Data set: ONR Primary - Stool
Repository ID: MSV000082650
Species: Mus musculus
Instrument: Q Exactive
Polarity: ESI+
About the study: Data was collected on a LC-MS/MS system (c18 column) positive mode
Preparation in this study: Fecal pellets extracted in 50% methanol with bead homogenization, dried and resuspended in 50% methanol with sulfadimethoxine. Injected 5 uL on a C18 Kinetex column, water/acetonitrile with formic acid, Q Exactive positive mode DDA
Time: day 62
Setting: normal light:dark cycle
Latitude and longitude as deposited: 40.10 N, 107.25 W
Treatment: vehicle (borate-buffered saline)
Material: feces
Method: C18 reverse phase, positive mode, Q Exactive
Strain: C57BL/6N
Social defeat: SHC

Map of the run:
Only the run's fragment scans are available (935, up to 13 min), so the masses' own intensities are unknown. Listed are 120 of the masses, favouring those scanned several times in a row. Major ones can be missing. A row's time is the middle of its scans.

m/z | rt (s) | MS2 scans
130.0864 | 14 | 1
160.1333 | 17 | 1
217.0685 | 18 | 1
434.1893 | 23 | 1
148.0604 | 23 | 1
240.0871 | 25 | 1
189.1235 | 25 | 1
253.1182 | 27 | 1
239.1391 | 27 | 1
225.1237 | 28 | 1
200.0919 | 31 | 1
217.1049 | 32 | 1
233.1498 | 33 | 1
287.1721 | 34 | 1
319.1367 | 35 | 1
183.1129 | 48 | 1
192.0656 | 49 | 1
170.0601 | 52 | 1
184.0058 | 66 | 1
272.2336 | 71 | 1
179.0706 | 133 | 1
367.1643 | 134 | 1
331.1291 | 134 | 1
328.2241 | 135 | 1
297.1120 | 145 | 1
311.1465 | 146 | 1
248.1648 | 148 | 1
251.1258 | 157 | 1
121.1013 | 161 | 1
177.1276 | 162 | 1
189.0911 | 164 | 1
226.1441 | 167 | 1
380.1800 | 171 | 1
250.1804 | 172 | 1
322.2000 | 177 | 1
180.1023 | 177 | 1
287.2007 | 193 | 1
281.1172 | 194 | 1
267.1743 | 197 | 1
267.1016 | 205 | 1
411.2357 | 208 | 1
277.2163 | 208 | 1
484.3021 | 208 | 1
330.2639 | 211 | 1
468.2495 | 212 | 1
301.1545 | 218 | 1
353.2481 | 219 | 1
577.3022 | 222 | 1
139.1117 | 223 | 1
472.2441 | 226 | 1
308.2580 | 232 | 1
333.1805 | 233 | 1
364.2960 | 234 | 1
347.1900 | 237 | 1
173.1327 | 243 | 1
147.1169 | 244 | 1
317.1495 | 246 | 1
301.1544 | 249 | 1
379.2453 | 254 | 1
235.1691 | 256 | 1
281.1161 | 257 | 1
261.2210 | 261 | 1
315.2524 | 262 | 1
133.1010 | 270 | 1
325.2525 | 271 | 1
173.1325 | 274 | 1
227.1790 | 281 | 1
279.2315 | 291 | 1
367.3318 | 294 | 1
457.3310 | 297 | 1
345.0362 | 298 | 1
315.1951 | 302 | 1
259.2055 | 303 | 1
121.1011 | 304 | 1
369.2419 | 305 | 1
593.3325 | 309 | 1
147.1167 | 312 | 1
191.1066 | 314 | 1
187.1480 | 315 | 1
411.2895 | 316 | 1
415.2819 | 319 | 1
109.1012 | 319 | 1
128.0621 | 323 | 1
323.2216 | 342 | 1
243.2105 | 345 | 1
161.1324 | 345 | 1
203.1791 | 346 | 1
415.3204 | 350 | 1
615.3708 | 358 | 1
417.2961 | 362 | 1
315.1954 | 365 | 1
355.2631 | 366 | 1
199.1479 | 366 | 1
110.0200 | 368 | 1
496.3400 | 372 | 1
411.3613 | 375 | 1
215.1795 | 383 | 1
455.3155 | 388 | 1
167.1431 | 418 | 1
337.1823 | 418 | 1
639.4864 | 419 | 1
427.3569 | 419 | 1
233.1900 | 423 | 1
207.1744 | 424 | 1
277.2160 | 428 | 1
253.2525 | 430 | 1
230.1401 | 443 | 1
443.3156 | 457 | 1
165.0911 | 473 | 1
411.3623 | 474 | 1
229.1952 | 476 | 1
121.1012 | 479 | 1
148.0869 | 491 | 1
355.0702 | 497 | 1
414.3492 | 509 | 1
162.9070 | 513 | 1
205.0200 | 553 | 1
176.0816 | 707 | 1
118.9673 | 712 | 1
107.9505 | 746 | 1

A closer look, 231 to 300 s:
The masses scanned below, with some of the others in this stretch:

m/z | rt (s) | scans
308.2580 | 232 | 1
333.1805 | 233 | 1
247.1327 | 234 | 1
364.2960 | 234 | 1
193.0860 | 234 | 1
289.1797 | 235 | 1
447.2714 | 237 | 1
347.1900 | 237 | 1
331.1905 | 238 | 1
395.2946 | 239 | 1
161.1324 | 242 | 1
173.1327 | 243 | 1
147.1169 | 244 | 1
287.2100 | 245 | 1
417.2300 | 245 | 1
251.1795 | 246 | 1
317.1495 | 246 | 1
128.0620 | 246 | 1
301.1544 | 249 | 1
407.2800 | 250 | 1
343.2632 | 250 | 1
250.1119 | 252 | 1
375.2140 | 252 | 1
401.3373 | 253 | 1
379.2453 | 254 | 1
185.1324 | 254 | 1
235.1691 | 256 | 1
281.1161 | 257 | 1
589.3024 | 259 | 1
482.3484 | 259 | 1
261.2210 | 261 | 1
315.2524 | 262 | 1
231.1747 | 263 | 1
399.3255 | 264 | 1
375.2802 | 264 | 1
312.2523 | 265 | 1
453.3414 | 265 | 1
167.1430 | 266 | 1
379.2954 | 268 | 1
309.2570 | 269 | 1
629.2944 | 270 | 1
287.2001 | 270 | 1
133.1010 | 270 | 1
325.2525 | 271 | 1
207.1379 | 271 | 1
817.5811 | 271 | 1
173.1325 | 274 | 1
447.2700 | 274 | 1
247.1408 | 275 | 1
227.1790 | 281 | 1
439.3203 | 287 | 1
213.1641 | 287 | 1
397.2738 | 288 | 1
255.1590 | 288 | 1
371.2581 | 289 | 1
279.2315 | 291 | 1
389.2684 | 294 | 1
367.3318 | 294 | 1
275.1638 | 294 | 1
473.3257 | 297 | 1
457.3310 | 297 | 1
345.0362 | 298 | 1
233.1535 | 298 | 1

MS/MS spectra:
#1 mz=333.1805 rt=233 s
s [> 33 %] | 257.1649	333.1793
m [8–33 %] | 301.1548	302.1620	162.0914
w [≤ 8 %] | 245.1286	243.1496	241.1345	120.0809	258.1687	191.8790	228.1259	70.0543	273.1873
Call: C18H25N2O4+; most likely C18H24N2O4 as [M+H]+. No structure assigned.
Peaks: m/z 162.0914 C10H12NO+; m/z 241.1345 C15H17N2O+; m/z 243.1496 C15H19N2O+; m/z 245.1286 C14H17N2O2+; m/z 257.1649 C16H21N2O+; m/z 301.1548 C17H21N2O3+; m/z 302.1620 C17H22N2O3+•; m/z 333.1793 precursor

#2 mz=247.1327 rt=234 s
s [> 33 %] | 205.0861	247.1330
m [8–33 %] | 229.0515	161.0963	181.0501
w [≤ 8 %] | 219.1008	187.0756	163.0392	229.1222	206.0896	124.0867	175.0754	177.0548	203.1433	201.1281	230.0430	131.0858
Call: The ion is C15H19O3+.
Peaks: m/z 161.0963 C11H13O+; m/z 163.0392 C9H7O3+; m/z 187.0756 C12H11O2+; m/z 205.0861 C12H13O3+; m/z 229.1222 C15H17O2+; m/z 247.1330 precursor

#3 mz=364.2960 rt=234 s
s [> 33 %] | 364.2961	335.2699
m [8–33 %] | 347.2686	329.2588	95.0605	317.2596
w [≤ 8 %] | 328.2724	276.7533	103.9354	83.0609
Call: The ion is C21H38N3O2+.
Peaks: m/z 83.0609 C4H7N2+; m/z 95.0605 C5H7N2+; m/z 317.2596 C20H33N2O+; m/z 329.2588 C21H33N2O+; m/z 335.2699 C20H35N2O2+; m/z 347.2686 C21H35N2O2+; m/z 364.2961 precursor

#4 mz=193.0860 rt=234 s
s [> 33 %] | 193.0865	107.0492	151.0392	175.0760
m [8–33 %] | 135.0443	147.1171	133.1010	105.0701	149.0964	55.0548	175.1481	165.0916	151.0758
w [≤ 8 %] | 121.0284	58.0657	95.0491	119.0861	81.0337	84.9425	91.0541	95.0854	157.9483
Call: The ion is C11H13O3+.
Peaks: m/z 55.0548 C4H7+; m/z 81.0337 C5H5O+; m/z 91.0541 C7H7+; m/z 95.0491 C6H7O+; m/z 95.0854 C7H11+; m/z 105.0701 C8H9+; m/z 107.0492 C7H7O+; m/z 119.0861 C9H11+; m/z 121.0284 C7H5O2+; m/z 135.0443 C8H7O2+; m/z 149.0964 C10H13O+; m/z 151.0392 C8H7O3+; m/z 151.0758 C9H11O2+; m/z 165.0916 C10H13O2+; m/z 175.0760 C11H11O2+; m/z 193.0865 precursor

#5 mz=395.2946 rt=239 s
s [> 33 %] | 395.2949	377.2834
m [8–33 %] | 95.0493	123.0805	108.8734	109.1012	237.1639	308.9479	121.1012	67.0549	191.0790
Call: Tentative composition C27H39O2+.
Peaks: m/z 67.0549 C5H7+; m/z 95.0493 C6H7O+; m/z 109.1012 C8H13+; m/z 121.1012 C9H13+; m/z 123.0805 C8H11O+; m/z 237.1639 C18H21+; m/z 377.2834 C27H37O+; m/z 395.2949 precursor

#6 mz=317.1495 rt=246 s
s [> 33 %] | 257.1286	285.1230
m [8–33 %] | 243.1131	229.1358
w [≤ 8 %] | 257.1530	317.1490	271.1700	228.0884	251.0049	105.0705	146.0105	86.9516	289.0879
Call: C17H21N2O4+; most likely C17H20N2O4 as [M+H]+. No structure assigned.
Peaks: m/z 105.0705 C8H9+; m/z 243.1131 C14H15N2O2+; m/z 257.1286 C15H17N2O2+; m/z 285.1230 C16H17N2O3+; m/z 317.1490 precursor

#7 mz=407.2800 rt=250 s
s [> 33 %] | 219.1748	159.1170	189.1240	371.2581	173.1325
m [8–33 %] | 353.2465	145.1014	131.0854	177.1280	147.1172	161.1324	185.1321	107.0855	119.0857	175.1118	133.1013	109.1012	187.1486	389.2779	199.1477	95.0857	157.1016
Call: C24H39O5+; most likely C24H38O5 as [M+H]+. No structure assigned. Likely class: Steroids and steroid derivatives.
Peaks: m/z 95.0857 C7H11+; m/z 107.0855 C8H11+; m/z 109.1012 C8H13+; m/z 119.0857 C9H11+; m/z 131.0854 C10H11+; m/z 133.1013 C10H13+; m/z 145.1014 C11H13+; m/z 147.1172 C11H15+; m/z 157.1016 C12H13+; m/z 159.1170 C12H15+; m/z 161.1324 C12H17+; m/z 173.1325 C13H17+; m/z 175.1118 C12H15O+; m/z 177.1280 C12H17O+; m/z 185.1321 C14H17+; m/z 187.1486 C14H19+; m/z 199.1477 C15H19+; m/z 219.1748 C15H23O+; m/z 353.2465 C24H33O2+; m/z 371.2581 C24H35O3+

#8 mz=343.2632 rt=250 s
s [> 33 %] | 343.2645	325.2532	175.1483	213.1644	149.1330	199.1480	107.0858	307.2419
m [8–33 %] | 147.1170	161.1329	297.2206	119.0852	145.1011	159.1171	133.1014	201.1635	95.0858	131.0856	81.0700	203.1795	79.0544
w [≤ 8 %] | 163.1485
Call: The ion is C23H35O2+.
Possible structures for C23H34O2 [M+H]+ (probability): CC12CCC(O)CC1CCC1C2CCC23CC4CC4C(=O)C2CCC13: 23%; CC12CCC(O)CC1=CCC1C2CCC2(C)C1CC1CCCC(=O)C12: 7%; C#CC1(O)CCC2(C)C(CCC3C2CCC2(C)C(C(C)=O)CCC32)C1: 4%; not listed: 66%
Peaks: m/z 79.0544 C6H7+; m/z 81.0700 C6H9+; m/z 95.0858 C7H11+; m/z 107.0858 C8H11+; m/z 119.0852 C9H11+; m/z 131.0856 C10H11+; m/z 133.1014 C10H13+; m/z 145.1011 C11H13+; m/z 147.1170 C11H15+; m/z 149.1330 C11H17+; m/z 159.1171 C12H15+; m/z 161.1329 C12H17+; m/z 163.1485 C12H19+; m/z 175.1483 C13H19+; m/z 199.1480 C15H19+; m/z 201.1635 C15H21+; m/z 203.1795 C15H23+; m/z 213.1644 C16H21+; m/z 297.2206 C21H29O+; m/z 307.2419 C23H31+; m/z 325.2532 C23H33O+; m/z 343.2645 precursor

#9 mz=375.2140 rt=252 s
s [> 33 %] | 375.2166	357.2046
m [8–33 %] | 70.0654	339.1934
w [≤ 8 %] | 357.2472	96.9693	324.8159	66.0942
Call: Neutral losses: H2O to 357.2046, 2 H2O to 339.1934. By mass alone: 70.0654 C4H8N+. Formula: undetermined. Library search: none.

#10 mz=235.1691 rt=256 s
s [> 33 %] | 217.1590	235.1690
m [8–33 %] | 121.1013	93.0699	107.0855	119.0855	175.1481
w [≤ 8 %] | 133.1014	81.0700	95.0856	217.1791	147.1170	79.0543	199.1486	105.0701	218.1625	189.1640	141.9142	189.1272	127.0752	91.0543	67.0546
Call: Tentatively Valerenic acid, CC(=CC1CCC(C)C2CCC(C)=C12)C(=O)O or a related isomer (C15H22O2, [M+H]+).
Possible structures for C15H22O2 [M+H]+ (probability): Valerenic acid, CC(=CC1CCC(C)C2CCC(C)=C12)C(=O)O: 42%; not listed: 58%
Peaks: m/z 81.0700 C6H9+; m/z 93.0699 C7H9+; m/z 95.0856 C7H11+; m/z 107.0855 C8H11+; m/z 119.0855 C9H11+; m/z 121.1013 C9H13+; m/z 133.1014 C10H13+; m/z 175.1481 C13H19+; m/z 217.1590 C15H21O+; m/z 235.1690 precursor

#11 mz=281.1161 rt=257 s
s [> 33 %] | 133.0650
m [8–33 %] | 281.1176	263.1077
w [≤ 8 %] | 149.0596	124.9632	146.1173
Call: Tentative composition C18H17O3+.
Possible structures for C18H18O4 [M+H-H2O]+ (probability): Enterolactone, O=C1OCC(Cc2cccc(O)c2)C1Cc1cccc(O)c1: 27%; not listed: 73%
Peaks: m/z 133.0650 C9H9O+; m/z 149.0596 C9H9O2+; m/z 263.1077 C18H15O2+; m/z 281.1176 precursor

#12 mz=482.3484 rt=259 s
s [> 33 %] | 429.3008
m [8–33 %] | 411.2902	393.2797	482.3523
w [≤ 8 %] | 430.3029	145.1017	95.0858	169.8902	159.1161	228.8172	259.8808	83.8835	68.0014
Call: C27H48NO6+; most likely C27H44O6 as [M+NH4]+. No structure assigned.
Possible structures for C27H44O6 [M+NH4]+ (probability): Ecdysone, CC(C(O)CCC(C)(C)O)C1CCC2(O)C3=CC(=O)C4CC(O)C(O)CC4(C)C3CCC12C: 13%; CC(=CCCC(C)C1CCC2C3C(O)C(O)C4CC(O)CCC4(C)C3CC(O)C12C)C(=O)O: 4%; CC(CCCC(C)C1CCC2C3C(CCC12C)C1(C)CCC(O)(O)CC1=CC3(O)O)C(=O)O: 3%; not listed: 80%
Peaks: m/z 95.0858 C7H11+; m/z 145.1017 C11H13+; m/z 159.1161 C12H15+; m/z 393.2797 C27H37O2+; m/z 411.2902 C27H39O3+; m/z 429.3008 C27H41O4+; m/z 482.3523 precursor

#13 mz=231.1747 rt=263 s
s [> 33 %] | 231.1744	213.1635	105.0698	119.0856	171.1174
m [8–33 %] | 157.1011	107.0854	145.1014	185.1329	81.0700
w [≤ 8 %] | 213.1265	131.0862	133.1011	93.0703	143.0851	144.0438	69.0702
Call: The ion is C16H23O+.
Peaks: m/z 69.0702 C5H9+; m/z 81.0700 C6H9+; m/z 93.0703 C7H9+; m/z 105.0698 C8H9+; m/z 107.0854 C8H11+; m/z 119.0856 C9H11+; m/z 131.0862 C10H11+; m/z 133.1011 C10H13+; m/z 143.0851 C11H11+; m/z 145.1014 C11H13+; m/z 157.1011 C12H13+; m/z 171.1174 C13H15+; m/z 185.1329 C14H17+; m/z 213.1635 C16H21+; m/z 231.1744 precursor

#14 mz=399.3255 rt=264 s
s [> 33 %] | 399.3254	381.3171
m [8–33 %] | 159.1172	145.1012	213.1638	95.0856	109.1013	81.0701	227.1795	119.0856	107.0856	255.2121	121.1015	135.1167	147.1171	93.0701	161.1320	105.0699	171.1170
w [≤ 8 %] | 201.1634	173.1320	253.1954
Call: The ion is C27H43O2+. Likely class: Steroids and steroid derivatives.
Peaks: m/z 81.0701 C6H9+; m/z 93.0701 C7H9+; m/z 95.0856 C7H11+; m/z 105.0699 C8H9+; m/z 107.0856 C8H11+; m/z 109.1013 C8H13+; m/z 119.0856 C9H11+; m/z 121.1015 C9H13+; m/z 135.1167 C10H15+; m/z 145.1012 C11H13+; m/z 147.1171 C11H15+; m/z 159.1172 C12H15+; m/z 161.1320 C12H17+; m/z 171.1170 C13H15+; m/z 173.1320 C13H17+; m/z 201.1634 C15H21+; m/z 213.1638 C16H21+; m/z 227.1795 C17H23+; m/z 253.1954 C19H25+; m/z 381.3171 C27H41O+; m/z 399.3254 precursor

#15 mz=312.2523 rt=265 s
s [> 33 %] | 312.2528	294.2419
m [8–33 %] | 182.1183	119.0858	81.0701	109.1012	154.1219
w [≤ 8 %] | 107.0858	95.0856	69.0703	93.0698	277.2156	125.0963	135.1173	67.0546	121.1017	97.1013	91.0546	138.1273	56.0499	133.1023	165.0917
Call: Tentative composition C18H34NO3+.
Peaks: m/z 56.0499 C3H6N+; m/z 67.0546 C5H7+; m/z 69.0703 C5H9+; m/z 81.0701 C6H9+; m/z 91.0546 C7H7+; m/z 93.0698 C7H9+; m/z 95.0856 C7H11+; m/z 97.1013 C7H13+; m/z 107.0858 C8H11+; m/z 109.1012 C8H13+; m/z 119.0858 C9H11+; m/z 121.1017 C9H13+; m/z 125.0963 C8H13O+; m/z 133.1023 C10H13+; m/z 135.1173 C10H15+; m/z 138.1273 C9H16N+; m/z 154.1219 C9H16NO+; m/z 165.0917 C10H13O2+; m/z 182.1183 C10H16NO2+; m/z 277.2156 C18H29O2+; m/z 294.2419 C18H32NO2+; m/z 312.2528 precursor

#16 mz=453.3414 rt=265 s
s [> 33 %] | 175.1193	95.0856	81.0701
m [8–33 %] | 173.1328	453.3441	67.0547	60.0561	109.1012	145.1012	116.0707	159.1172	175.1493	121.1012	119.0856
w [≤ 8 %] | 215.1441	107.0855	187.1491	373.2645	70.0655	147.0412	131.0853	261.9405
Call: By mass alone: 173.1328 C13H17+, 159.1172 C12H15+, 145.1012 C11H13+, 131.0853 C10H11+, 121.1012 C9H13+, 119.0856 C9H11+, 116.0707 C5H10NO2+, 109.1012 C8H13+, 107.0855 C8H11+, 95.0856 C7H11+, 81.0701 C6H9+, 70.0655 C4H8N+, 67.0547 C5H7+. Formula: undetermined. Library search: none.

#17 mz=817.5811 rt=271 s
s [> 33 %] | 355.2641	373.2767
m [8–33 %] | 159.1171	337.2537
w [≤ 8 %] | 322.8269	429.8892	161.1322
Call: The ion is C48H81O10+. Likely class: Steroids and steroid derivatives.
Peaks: m/z 159.1171 C12H15+; m/z 161.1322 C12H17+; m/z 337.2537 C24H33O+; m/z 355.2641 C24H35O2+

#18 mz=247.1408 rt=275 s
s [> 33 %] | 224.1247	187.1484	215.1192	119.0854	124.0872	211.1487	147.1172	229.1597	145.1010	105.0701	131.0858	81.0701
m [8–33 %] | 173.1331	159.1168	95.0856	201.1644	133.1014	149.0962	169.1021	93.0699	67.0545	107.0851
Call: By mass alone: 173.1331 C13H17+, 149.0962 C10H13O+, 147.1172 C11H15+, 133.1014 C10H13+, 124.0872 C6H10N3+, 119.0854 C9H11+, 107.0851 C8H11+, 105.0701 C8H9+, 95.0856 C7H11+, 93.0699 C7H9+, 81.0701 C6H9+, 67.0545 C5H7+. Formula: undetermined. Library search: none.

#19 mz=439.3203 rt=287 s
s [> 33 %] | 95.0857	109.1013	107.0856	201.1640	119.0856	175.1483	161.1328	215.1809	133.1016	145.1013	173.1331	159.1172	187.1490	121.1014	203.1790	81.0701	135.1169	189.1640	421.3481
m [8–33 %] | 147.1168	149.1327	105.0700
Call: C27H44NaO3+; most likely C27H44O3 as [M+Na]+. No structure assigned.
Possible structures for C27H44O3 [M+Na]+ (probability): Calcitriol, C=C1C(=CC=C2CCCC3(C)C2CCC3C(C)CCCC(C)(C)O)CC(O)CC1O: 34%; Secalciferol, C=C1CCC(O)CC1=CC=C1CCCC2(C)C1CCC2C(C)CCC(O)C(C)(C)O: 16%; C=C1C(O)CC(=CC=C2CCCC3(C)C2CCC3C(C)CCCC(C)(C)O)CC1O: 7%; Tacalcitol, C=C1C(=CC=C2CCCC3(C)C2CCC3C(C)CCC(O)C(C)C)CC(O)CC1O: 4%; CC(C)C(=O)CC(O)C(C)C1CCC2C3CC=C4CC(O)CCC4(C)C3CCC12C: 4%; not listed: 35%
Peaks: m/z 81.0701 C6H9+; m/z 95.0857 C7H11+; m/z 105.0700 C8H9+; m/z 107.0856 C8H11+; m/z 109.1013 C8H13+; m/z 119.0856 C9H11+; m/z 121.1014 C9H13+; m/z 133.1016 C10H13+; m/z 135.1169 C10H15+; m/z 145.1013 C11H13+; m/z 147.1168 C11H15+; m/z 149.1327 C11H17+; m/z 159.1172 C12H15+; m/z 161.1328 C12H17+; m/z 173.1331 C13H17+; m/z 175.1483 C13H19+; m/z 187.1490 C14H19+; m/z 189.1640 C14H21+; m/z 201.1640 C15H21+; m/z 203.1790 C15H23+

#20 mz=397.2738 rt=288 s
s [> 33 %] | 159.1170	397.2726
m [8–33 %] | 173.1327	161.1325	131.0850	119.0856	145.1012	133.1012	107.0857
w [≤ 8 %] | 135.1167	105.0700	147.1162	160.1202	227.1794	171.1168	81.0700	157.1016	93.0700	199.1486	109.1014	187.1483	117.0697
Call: Tentative composition C26H37O3+.
Peaks: m/z 105.0700 C8H9+; m/z 107.0857 C8H11+; m/z 119.0856 C9H11+; m/z 131.0850 C10H11+; m/z 133.1012 C10H13+; m/z 135.1167 C10H15+; m/z 145.1012 C11H13+; m/z 147.1162 C11H15+; m/z 159.1170 C12H15+; m/z 161.1325 C12H17+; m/z 173.1327 C13H17+; m/z 397.2726 precursor

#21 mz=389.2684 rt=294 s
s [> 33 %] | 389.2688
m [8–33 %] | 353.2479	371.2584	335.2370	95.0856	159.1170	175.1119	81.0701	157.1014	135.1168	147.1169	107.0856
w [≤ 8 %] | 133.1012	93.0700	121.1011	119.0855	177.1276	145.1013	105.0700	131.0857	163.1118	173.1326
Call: The ion is C24H37O4+. Likely class: Steroids and steroid derivatives.
Peaks: m/z 81.0701 C6H9+; m/z 93.0700 C7H9+; m/z 95.0856 C7H11+; m/z 105.0700 C8H9+; m/z 107.0856 C8H11+; m/z 119.0855 C9H11+; m/z 121.1011 C9H13+; m/z 131.0857 C10H11+; m/z 133.1012 C10H13+; m/z 135.1168 C10H15+; m/z 145.1013 C11H13+; m/z 147.1169 C11H15+; m/z 157.1014 C12H13+; m/z 159.1170 C12H15+; m/z 163.1118 C11H15O+; m/z 173.1326 C13H17+; m/z 175.1119 C12H15O+; m/z 177.1276 C12H17O+; m/z 335.2370 C24H31O+; m/z 353.2479 C24H33O2+; m/z 371.2584 C24H35O3+; m/z 389.2688 precursor

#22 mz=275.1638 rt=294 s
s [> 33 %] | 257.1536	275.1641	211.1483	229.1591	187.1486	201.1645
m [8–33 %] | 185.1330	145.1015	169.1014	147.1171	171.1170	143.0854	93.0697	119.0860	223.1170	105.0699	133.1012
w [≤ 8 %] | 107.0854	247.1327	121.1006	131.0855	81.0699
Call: Level 3: related to the [M+H]+ ion of Haageanolide, C=C1C(=O)OC2C=C(C)CCC=C(C)C(O)CC12, with +C2H2 (+26.0157 Da). 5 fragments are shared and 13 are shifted. That gives C17H22O3 ([M+H]+). The link is tentative.
Peaks: m/z 81.0699 C6H9+; m/z 93.0697 C7H9+; m/z 105.0699 C8H9+; m/z 107.0854 C8H11+; m/z 119.0860 C9H11+; m/z 121.1006 C9H13+; m/z 131.0855 C10H11+; m/z 133.1012 C10H13+; m/z 143.0854 C11H11+; m/z 145.1015 C11H13+; m/z 147.1171 C11H15+; m/z 169.1014 C13H13+; m/z 171.1170 C13H15+; m/z 185.1330 C14H17+; m/z 187.1486 C14H19+; m/z 201.1645 C15H21+; m/z 211.1483 C16H19+; m/z 229.1591 C16H21O+; m/z 257.1536 C17H21O2+; m/z 275.1641 precursor

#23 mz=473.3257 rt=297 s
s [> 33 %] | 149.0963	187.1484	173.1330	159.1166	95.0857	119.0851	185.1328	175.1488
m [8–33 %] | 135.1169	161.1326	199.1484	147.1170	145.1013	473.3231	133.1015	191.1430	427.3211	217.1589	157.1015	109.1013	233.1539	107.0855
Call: C29H45O5+; most likely C29H44O5 as [M+H]+. No structure assigned.
Peaks: m/z 95.0857 C7H11+; m/z 107.0855 C8H11+; m/z 109.1013 C8H13+; m/z 119.0851 C9H11+; m/z 133.1015 C10H13+; m/z 135.1169 C10H15+; m/z 145.1013 C11H13+; m/z 147.1170 C11H15+; m/z 149.0963 C10H13O+; m/z 157.1015 C12H13+; m/z 159.1166 C12H15+; m/z 161.1326 C12H17+; m/z 173.1330 C13H17+; m/z 175.1488 C13H19+; m/z 185.1328 C14H17+; m/z 187.1484 C14H19+; m/z 191.1430 C13H19O+; m/z 199.1484 C15H19+; m/z 217.1589 C15H21O+; m/z 233.1539 C15H21O2+; m/z 427.3211 C28H43O3+; m/z 473.3231 precursor

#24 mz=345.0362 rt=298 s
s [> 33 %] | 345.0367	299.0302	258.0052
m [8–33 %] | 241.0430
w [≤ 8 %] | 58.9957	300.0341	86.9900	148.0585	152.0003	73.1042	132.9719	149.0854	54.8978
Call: C16H13N2O3S2+; most likely C16H12N2O3S2 as [M+H]+. No structure assigned.
Possible structures for C16H12N2O3S2 [M+H]+ (probability): O=C(O)C1CSC(C2=NC3=CC(C=c4cc(O)ccc4=C3)S2)=N1: 12%; COc1ccc2c(ccc3nc(C4=NC(C(=O)O)CS4)sc32)c1 (in silico): 10%; O=C(O)C1CSC(c2cc(O)c3c(c2)Sc2ccccc2N3)=N1 (in silico): 3%; not listed: 75%
Peaks: m/z 58.9957 C2H3S+; m/z 86.9900 C3H3OS+; m/z 241.0430 C13H9N2OS+; m/z 258.0052 C13H8NOS2+; m/z 299.0302 C15H11N2OS2+; m/z 345.0367 precursor

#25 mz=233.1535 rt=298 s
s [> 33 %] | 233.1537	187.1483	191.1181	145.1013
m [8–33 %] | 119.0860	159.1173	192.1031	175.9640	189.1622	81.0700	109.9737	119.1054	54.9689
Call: The ion is C15H21O2+.
Peaks: m/z 81.0700 C6H9+; m/z 119.0860 C9H11+; m/z 145.1013 C11H13+; m/z 159.1173 C12H15+; m/z 187.1483 C14H19+; m/z 233.1537 precursor

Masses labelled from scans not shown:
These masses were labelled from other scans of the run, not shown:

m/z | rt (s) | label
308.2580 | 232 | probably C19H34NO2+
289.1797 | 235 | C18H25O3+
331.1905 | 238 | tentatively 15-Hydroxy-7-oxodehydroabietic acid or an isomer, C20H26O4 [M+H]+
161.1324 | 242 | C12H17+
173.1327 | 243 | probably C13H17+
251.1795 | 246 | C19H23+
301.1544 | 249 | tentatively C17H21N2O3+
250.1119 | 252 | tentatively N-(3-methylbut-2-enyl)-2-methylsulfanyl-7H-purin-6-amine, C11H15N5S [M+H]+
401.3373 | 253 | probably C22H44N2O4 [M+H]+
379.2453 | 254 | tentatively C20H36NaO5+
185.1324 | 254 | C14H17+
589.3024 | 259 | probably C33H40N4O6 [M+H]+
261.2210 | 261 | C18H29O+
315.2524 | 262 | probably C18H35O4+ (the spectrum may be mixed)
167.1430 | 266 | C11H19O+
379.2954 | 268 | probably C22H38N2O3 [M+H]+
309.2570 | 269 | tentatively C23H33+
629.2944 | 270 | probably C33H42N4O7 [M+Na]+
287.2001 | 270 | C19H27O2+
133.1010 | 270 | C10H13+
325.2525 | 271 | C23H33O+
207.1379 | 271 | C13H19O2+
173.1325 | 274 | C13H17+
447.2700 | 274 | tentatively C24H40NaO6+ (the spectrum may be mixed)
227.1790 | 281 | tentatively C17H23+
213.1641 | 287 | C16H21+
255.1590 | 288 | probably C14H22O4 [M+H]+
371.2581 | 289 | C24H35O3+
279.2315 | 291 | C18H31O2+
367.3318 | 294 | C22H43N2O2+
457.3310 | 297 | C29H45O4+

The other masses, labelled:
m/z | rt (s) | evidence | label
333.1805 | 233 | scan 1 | probably C18H24N2O4 [M+H]+
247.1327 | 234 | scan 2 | C15H19O3+
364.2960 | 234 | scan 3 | C21H38N3O2+
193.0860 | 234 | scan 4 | C11H13O3+
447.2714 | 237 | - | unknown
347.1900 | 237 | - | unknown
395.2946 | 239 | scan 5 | tentatively C27H39O2+
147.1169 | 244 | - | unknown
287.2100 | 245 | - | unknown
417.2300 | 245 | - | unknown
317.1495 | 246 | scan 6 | probably C17H20N2O4 [M+H]+
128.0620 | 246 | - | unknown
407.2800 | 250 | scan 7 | probably C24H38O5 [M+H]+
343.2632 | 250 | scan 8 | C23H35O2+
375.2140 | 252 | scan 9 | unknown
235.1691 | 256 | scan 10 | tentatively Valerenic acid or an isomer, C15H22O2 [M+H]+
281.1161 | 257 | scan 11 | tentatively C18H17O3+
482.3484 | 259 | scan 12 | probably C27H44O6 [M+NH4]+
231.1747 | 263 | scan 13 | C16H23O+
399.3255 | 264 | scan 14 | C27H43O2+
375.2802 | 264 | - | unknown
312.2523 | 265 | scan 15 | tentatively C18H34NO3+
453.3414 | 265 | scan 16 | unknown
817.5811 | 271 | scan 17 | C48H81O10+
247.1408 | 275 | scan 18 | unknown
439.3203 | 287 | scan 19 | probably C27H44O3 [M+Na]+
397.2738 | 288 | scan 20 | tentatively C26H37O3+
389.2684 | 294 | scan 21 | C24H37O4+
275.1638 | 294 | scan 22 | probably C17H22O3 [M+H]+
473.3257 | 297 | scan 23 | probably C29H44O5 [M+H]+
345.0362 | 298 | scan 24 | probably C16H12N2O3S2 [M+H]+
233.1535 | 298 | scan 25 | C15H21O2+